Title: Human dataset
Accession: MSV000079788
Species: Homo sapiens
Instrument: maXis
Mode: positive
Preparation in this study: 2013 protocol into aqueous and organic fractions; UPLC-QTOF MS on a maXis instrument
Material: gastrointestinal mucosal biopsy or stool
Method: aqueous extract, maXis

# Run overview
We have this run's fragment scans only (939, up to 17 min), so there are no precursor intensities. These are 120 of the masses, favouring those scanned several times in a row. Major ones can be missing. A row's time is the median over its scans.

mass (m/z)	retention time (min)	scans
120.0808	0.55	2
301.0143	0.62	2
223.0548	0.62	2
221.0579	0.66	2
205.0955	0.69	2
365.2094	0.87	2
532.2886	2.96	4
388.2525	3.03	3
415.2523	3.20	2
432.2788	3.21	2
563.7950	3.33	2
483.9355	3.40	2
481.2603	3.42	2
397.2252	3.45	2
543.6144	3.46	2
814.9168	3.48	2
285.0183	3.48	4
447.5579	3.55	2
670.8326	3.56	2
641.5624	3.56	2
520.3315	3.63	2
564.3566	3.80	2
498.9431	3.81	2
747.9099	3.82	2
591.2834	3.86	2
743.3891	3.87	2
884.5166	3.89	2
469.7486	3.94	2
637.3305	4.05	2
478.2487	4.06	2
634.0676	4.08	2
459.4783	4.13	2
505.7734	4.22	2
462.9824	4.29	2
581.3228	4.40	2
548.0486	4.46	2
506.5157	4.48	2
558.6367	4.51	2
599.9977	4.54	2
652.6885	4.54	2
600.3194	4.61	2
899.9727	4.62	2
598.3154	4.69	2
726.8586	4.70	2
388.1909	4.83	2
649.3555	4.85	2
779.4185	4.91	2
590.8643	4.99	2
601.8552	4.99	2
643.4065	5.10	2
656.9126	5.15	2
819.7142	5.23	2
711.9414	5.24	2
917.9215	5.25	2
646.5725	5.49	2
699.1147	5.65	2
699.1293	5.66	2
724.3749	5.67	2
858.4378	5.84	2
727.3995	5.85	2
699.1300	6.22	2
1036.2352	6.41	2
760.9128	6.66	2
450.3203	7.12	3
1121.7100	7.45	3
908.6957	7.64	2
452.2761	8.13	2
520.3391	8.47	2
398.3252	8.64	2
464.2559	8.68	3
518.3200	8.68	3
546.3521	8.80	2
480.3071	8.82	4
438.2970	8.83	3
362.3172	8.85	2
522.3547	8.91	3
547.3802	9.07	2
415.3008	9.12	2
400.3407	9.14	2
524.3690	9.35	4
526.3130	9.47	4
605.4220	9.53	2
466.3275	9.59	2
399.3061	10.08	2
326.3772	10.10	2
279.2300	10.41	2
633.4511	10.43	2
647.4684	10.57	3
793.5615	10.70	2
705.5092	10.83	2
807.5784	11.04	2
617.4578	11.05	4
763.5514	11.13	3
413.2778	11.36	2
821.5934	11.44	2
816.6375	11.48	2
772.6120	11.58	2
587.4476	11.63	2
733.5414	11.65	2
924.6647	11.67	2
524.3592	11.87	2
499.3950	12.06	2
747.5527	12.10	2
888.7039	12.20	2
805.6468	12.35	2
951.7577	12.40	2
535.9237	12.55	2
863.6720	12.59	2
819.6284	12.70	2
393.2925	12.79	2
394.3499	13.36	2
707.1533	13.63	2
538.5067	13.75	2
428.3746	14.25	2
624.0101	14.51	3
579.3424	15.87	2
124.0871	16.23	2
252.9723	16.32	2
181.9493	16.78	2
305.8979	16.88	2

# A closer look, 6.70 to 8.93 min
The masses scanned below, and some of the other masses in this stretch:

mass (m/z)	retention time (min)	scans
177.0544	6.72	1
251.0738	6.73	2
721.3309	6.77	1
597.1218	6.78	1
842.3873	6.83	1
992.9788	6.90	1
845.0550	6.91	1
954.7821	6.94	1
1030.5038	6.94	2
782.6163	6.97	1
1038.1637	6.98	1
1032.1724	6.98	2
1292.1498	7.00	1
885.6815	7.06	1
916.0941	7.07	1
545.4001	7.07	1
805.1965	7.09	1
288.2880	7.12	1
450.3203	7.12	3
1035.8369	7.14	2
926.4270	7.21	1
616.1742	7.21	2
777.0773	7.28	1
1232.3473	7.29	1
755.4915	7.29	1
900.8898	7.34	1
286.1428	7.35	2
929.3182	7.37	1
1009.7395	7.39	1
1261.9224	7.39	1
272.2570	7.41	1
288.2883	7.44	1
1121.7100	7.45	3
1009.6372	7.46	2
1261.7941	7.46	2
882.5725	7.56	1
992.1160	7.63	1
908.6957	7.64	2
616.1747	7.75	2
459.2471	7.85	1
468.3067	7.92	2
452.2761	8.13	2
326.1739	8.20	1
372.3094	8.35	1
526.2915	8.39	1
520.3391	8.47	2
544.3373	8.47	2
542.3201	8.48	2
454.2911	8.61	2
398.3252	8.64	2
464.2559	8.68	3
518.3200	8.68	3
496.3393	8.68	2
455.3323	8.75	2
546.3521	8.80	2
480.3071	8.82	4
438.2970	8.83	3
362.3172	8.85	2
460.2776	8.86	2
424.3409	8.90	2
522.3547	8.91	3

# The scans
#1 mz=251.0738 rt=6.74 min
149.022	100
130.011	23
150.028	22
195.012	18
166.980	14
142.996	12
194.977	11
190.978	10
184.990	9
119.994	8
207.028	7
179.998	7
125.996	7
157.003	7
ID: Losses from the precursor: C4H8 to 195.012. No formula scored well. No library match.

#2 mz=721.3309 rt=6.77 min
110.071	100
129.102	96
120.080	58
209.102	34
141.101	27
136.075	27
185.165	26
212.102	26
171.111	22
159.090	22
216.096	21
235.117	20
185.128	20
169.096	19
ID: No formula scored well. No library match.

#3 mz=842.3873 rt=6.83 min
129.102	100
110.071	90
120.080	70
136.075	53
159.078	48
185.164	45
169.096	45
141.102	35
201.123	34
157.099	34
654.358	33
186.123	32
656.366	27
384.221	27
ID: No formula scored well. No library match.

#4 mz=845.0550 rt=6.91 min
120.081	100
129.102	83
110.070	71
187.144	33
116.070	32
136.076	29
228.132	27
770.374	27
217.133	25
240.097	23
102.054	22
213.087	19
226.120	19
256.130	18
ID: By mass alone: 136.076 C8H10NO+, 116.070 C5H10NO2+, 102.054 C4H8NO2+. Often a marker: 136.076 (tyrosine immonium); isomers are possible. No formula scored well. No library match.

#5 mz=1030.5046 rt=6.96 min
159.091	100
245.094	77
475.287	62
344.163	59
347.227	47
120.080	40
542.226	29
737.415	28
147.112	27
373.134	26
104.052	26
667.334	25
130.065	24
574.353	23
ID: By mass alone: 147.112 C6H15N2O2+, 130.065 C9H8N+. Often a marker: 130.065 (indole methylene); isomers are possible. No formula scored well. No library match.

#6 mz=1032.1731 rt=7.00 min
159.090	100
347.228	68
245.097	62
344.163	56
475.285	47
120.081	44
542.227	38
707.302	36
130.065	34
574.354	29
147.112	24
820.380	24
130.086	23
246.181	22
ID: By mass alone: 130.065 C9H8N+. Often a marker: 130.065 (indole methylene); isomers are possible. No formula scored well. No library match.

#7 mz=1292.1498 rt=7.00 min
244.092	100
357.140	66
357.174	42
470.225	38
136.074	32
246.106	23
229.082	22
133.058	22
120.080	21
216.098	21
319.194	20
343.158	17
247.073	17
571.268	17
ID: No formula scored well. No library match.

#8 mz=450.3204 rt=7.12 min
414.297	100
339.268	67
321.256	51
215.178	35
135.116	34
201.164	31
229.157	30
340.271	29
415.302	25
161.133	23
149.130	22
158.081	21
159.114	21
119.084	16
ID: [M+H]+ of C26H43NO5; best candidate, uncertain: Glycoursodeoxycholic acid, CC(CCC(=O)NCC(=O)O)C1CCC2C3C(O)CC4CC(O)CCC4(C)C3CCC12C. (p = 0.66). Class: Steroids and steroid derivatives.
Structure candidates for C26H43NO5 [M+H]+, most likely first: Glycoursodeoxycholic acid, CC(CCC(=O)NCC(=O)O)C1CCC2C3C(O)CC4CC(O)CCC4(C)C3CCC12C (66%); glycodeoxycholic acid, CC(CCC(=O)NCC(=O)O)C1CCC2C3CCC4CC(O)CCC4(C)C3CC(O)C12C (3%); not listed (31%)
Peak assignments: 414.297 C26H40NO3+ (2 H2O lost); 339.268 C24H35O+; 321.256 C24H33+; 229.157 C16H21O+; 215.178 C16H23+; 201.164 C15H21+; 161.133 C12H17+; 158.081 C7H12NO3+; 135.116 C10H15+

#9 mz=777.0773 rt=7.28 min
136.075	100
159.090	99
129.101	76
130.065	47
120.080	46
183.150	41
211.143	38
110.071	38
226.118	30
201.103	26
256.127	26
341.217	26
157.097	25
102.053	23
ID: By mass alone: 130.065 C9H8N+. Often a marker: 130.065 (indole methylene); isomers are possible. No formula scored well. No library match.

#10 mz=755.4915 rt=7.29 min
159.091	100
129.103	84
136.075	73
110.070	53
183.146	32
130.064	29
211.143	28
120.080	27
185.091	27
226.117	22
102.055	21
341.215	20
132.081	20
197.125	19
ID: By mass alone: 132.081 C9H10N+, 102.055 C4H8NO2+. No formula scored well. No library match.

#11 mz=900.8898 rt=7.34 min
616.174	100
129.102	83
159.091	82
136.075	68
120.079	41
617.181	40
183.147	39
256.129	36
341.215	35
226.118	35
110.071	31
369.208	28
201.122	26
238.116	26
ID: No formula scored well. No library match.

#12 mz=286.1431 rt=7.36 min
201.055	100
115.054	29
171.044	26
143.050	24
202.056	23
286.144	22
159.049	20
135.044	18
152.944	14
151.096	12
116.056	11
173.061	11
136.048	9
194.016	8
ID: Ion formula C17H20NO3+; adduct and structure open. This scan alone may not settle the call. (p = 0.98).
Peak assignments: 286.144 C17H20NO3+ (precursor); 201.055 C12H9O3+ (C5H11N lost); 171.044 C11H7O2+; 143.050 C10H7O+; 135.044 C8H7O2+; 115.054 C9H7+

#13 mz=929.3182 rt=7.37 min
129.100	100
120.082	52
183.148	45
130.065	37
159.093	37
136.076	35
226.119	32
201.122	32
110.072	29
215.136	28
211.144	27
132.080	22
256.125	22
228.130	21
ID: By mass alone: 136.076 C8H10NO+, 132.080 C9H10N+, 130.065 C9H8N+. Often a marker: 136.076 (tyrosine immonium), 130.065 (indole methylene); isomers are possible. No formula scored well. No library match.

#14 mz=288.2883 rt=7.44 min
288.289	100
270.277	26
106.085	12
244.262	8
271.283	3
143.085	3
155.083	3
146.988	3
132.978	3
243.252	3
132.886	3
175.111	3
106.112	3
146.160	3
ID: Best ion formula, uncertain: C17H38NO2+. (p = 0.86).
Peak assignments: 288.289 C17H38NO2+ (precursor); 270.277 C17H36NO+ (H2O lost); 244.262 C15H34NO+ (C2H4O lost); 106.085 C4H12NO2+

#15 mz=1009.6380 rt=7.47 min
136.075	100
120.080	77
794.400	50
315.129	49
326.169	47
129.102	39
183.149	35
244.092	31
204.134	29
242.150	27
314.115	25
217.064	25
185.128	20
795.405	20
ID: No formula scored well. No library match.

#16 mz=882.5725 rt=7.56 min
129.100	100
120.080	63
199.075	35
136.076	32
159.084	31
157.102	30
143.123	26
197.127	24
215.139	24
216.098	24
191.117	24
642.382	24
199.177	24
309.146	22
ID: By mass alone: 136.076 C8H10NO+. Often a marker: 136.076 (tyrosine immonium); isomers are possible. No formula scored well. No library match.

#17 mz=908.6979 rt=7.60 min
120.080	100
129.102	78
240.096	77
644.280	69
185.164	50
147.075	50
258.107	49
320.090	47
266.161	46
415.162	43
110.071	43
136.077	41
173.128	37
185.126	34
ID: By mass alone: 147.075 C5H11N2O3+, 136.077 C8H10NO+. Often a marker: 136.077 (tyrosine immonium); isomers are possible. No formula scored well. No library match.

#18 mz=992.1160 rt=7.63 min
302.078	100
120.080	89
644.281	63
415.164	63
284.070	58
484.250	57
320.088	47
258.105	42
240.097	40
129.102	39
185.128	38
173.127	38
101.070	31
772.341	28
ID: By mass alone: 101.070 C4H9N2O+. No formula scored well. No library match.

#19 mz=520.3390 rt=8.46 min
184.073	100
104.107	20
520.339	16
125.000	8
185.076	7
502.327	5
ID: [M+H]+ of LPC 18:2, C26H50NO7P (rule-based lipid annotation).
Peak assignments: 520.339 C26H51NO7P+ (precursor); 502.327 C26H49NO6P+ (H2O lost); 184.073 C5H15NO4P+; 125.000 C2H6O4P+; 104.107 C5H14NO+

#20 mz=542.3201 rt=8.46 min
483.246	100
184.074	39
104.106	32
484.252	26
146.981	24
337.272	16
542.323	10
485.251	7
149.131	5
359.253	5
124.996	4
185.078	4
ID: Appears at about the same time as scan 19, and the two masses fit one molecule, C26H50NO7P, as [M+H]+ there and [M+Na]+ here. That would make the ion C26H50NNaO7P+.
Peak assignments: 542.323 C26H50NNaO7P+ (precursor); 483.246 C23H41NaO7P+ (C3H9N lost); 359.253 C21H36NaO3+; 149.131 C11H17+; 146.981 C2H5NaO4P+; 104.106 C5H14NO+

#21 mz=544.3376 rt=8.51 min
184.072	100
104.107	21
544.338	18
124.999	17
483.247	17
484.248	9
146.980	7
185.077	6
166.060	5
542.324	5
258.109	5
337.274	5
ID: Likely the lipid LPC 20:4 (C28H50NO7P, [M+H]+). (p = 0.85).
Peak assignments: 544.338 C28H51NO7P+ (precursor); 337.274 C21H37O3+; 258.109 C8H21NO6P+; 184.072 C5H15NO4P+; 124.999 C2H6O4P+; 104.107 C5H14NO+

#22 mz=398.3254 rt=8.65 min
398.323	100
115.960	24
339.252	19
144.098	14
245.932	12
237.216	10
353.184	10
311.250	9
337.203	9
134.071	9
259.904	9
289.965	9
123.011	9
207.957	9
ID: Best ion formula, uncertain: C23H44NO4+. This scan alone may not settle the call.

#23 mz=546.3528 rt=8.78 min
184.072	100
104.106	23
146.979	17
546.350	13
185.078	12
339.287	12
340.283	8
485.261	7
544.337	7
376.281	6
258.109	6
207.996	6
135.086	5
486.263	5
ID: Likely formula C28H52NO7P ([M+H]+, ion C28H53NO7P+). (p = 0.79). Class: Glycerophospholipids.
Peak assignments: 546.350 C28H53NO7P+ (precursor); 376.281 C23H38NO3+; 340.283 C20H38NO3+; 339.287 C21H39O3+; 258.109 C8H21NO6P+; 184.072 C5H15NO4P+; 104.106 C5H14NO+

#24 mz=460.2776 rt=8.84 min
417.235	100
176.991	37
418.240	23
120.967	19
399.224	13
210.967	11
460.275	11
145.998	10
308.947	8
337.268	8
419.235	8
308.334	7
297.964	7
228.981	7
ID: Likely the lipid LPE O-16:1 (C21H44NO6P, [M+Na]+). (p = 0.76).
Peak assignments: 460.275 C21H44NNaO6P+ (precursor); 417.235 C19H39NaO6P+ (C2H5N lost); 399.224 C19H37NaO5P+ (C2H7NO lost); 337.268 C19H38NaO3+; 176.991 C3H7NaO5P+; 145.998 C2H6NNaO3P+; 120.967 C2H2O4P+

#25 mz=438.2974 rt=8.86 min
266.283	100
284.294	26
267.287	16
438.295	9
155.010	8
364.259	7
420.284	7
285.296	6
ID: Elutes with scan 24, and together they fit one molecule, C21H44NO6P, as [M+Na]+ there and [M+H]+ here. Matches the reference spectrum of LPE O-16:1: C21H44NO6P, ion [M+H]+. Double-bond position and branching are not determined.
Peak assignments: 438.295 C21H45NO6P+ (precursor); 364.259 C18H39NO4P+ (C3H6O2 lost); 284.294 C18H38NO+; 266.283 C18H36N+; 155.010 C3H8O5P+

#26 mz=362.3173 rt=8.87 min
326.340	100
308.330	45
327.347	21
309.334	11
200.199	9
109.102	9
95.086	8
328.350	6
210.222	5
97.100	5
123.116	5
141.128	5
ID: Best ion formula, uncertain: C21H45ClNO+. (p = 0.59).
Peak assignments: 326.340 C21H44NO+ (HCl lost); 308.330 C21H42N+; 200.199 C12H26NO+; 141.128 C9H17O+; 123.116 C9H15+; 97.100 C7H13+; 95.086 C7H11+

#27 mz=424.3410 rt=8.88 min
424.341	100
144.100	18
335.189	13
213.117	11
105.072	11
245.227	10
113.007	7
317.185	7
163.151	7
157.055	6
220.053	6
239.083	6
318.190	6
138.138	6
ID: Ion formula C25H46NO4+; adduct and structure open. This scan alone may not settle the call.

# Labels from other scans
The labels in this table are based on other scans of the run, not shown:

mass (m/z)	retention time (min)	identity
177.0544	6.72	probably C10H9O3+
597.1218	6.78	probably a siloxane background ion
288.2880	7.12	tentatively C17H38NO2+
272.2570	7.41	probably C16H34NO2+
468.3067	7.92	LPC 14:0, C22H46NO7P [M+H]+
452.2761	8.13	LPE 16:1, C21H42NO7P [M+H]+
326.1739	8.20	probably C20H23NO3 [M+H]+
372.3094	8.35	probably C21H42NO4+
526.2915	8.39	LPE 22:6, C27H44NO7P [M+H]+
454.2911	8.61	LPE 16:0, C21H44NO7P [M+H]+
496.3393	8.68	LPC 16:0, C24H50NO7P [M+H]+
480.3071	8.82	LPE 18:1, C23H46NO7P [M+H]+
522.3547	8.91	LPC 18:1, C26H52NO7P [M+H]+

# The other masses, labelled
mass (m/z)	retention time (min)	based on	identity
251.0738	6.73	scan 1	unknown
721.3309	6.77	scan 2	unknown
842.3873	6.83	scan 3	unknown
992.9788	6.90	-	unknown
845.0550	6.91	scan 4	unknown
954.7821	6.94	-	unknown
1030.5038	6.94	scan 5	unknown
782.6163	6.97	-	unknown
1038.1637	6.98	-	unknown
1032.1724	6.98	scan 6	unknown
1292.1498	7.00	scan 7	unknown
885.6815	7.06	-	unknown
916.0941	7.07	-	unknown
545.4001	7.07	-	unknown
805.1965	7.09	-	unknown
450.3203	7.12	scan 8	tentatively Glycoursodeoxycholic acid, C26H43NO5 [M+H]+
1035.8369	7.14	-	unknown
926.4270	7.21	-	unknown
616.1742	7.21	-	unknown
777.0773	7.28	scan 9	unknown
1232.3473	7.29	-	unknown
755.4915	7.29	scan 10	unknown
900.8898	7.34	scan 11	unknown
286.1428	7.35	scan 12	probably C17H20NO3+
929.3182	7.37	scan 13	unknown
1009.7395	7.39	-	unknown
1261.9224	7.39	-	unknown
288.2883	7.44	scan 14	tentatively C17H38NO2+
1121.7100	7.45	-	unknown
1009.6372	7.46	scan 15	unknown
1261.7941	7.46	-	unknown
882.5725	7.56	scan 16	unknown
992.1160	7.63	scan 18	unknown
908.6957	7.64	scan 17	unknown
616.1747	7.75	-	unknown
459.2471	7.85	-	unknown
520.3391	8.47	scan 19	LPC 18:2, C26H50NO7P [M+H]+
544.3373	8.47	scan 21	likely LPC 20:4, C28H50NO7P [M+H]+
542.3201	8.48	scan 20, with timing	probably [M+Na]+ of the molecule that gives 520.3391 (LPC 18:2)
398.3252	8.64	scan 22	tentatively C23H44NO4+
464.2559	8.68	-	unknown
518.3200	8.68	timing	probably [M+Na]+ of the molecule that gives 496.3393 (LPC 16:0)
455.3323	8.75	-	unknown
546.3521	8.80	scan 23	probably C28H52NO7P [M+H]+
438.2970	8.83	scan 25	putatively LPE O-16:1, C21H44NO6P [M+H]+
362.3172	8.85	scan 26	tentatively C21H45ClNO+
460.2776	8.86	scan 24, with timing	probably [M+Na]+ of the molecule that gives 438.2970 (putatively LPE O-16:1)
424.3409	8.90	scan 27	probably C25H46NO4+

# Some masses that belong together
- At 8.47 min, 2 masses probably come from one molecule, LPC 18:2 (C26H50NO7P): 520.3391 [M+H]+ and 542.3201 [M+Na]+.
- At 8.68 min, 2 masses probably come from one molecule, LPC 16:0 (C24H50NO7P): 496.3393 [M+H]+ and 518.3200 [M+Na]+.
- At 8.83 min, 2 masses probably come from one molecule, putatively LPE O-16:1 (C21H44NO6P): 438.2970 [M+H]+ and 460.2776 [M+Na]+.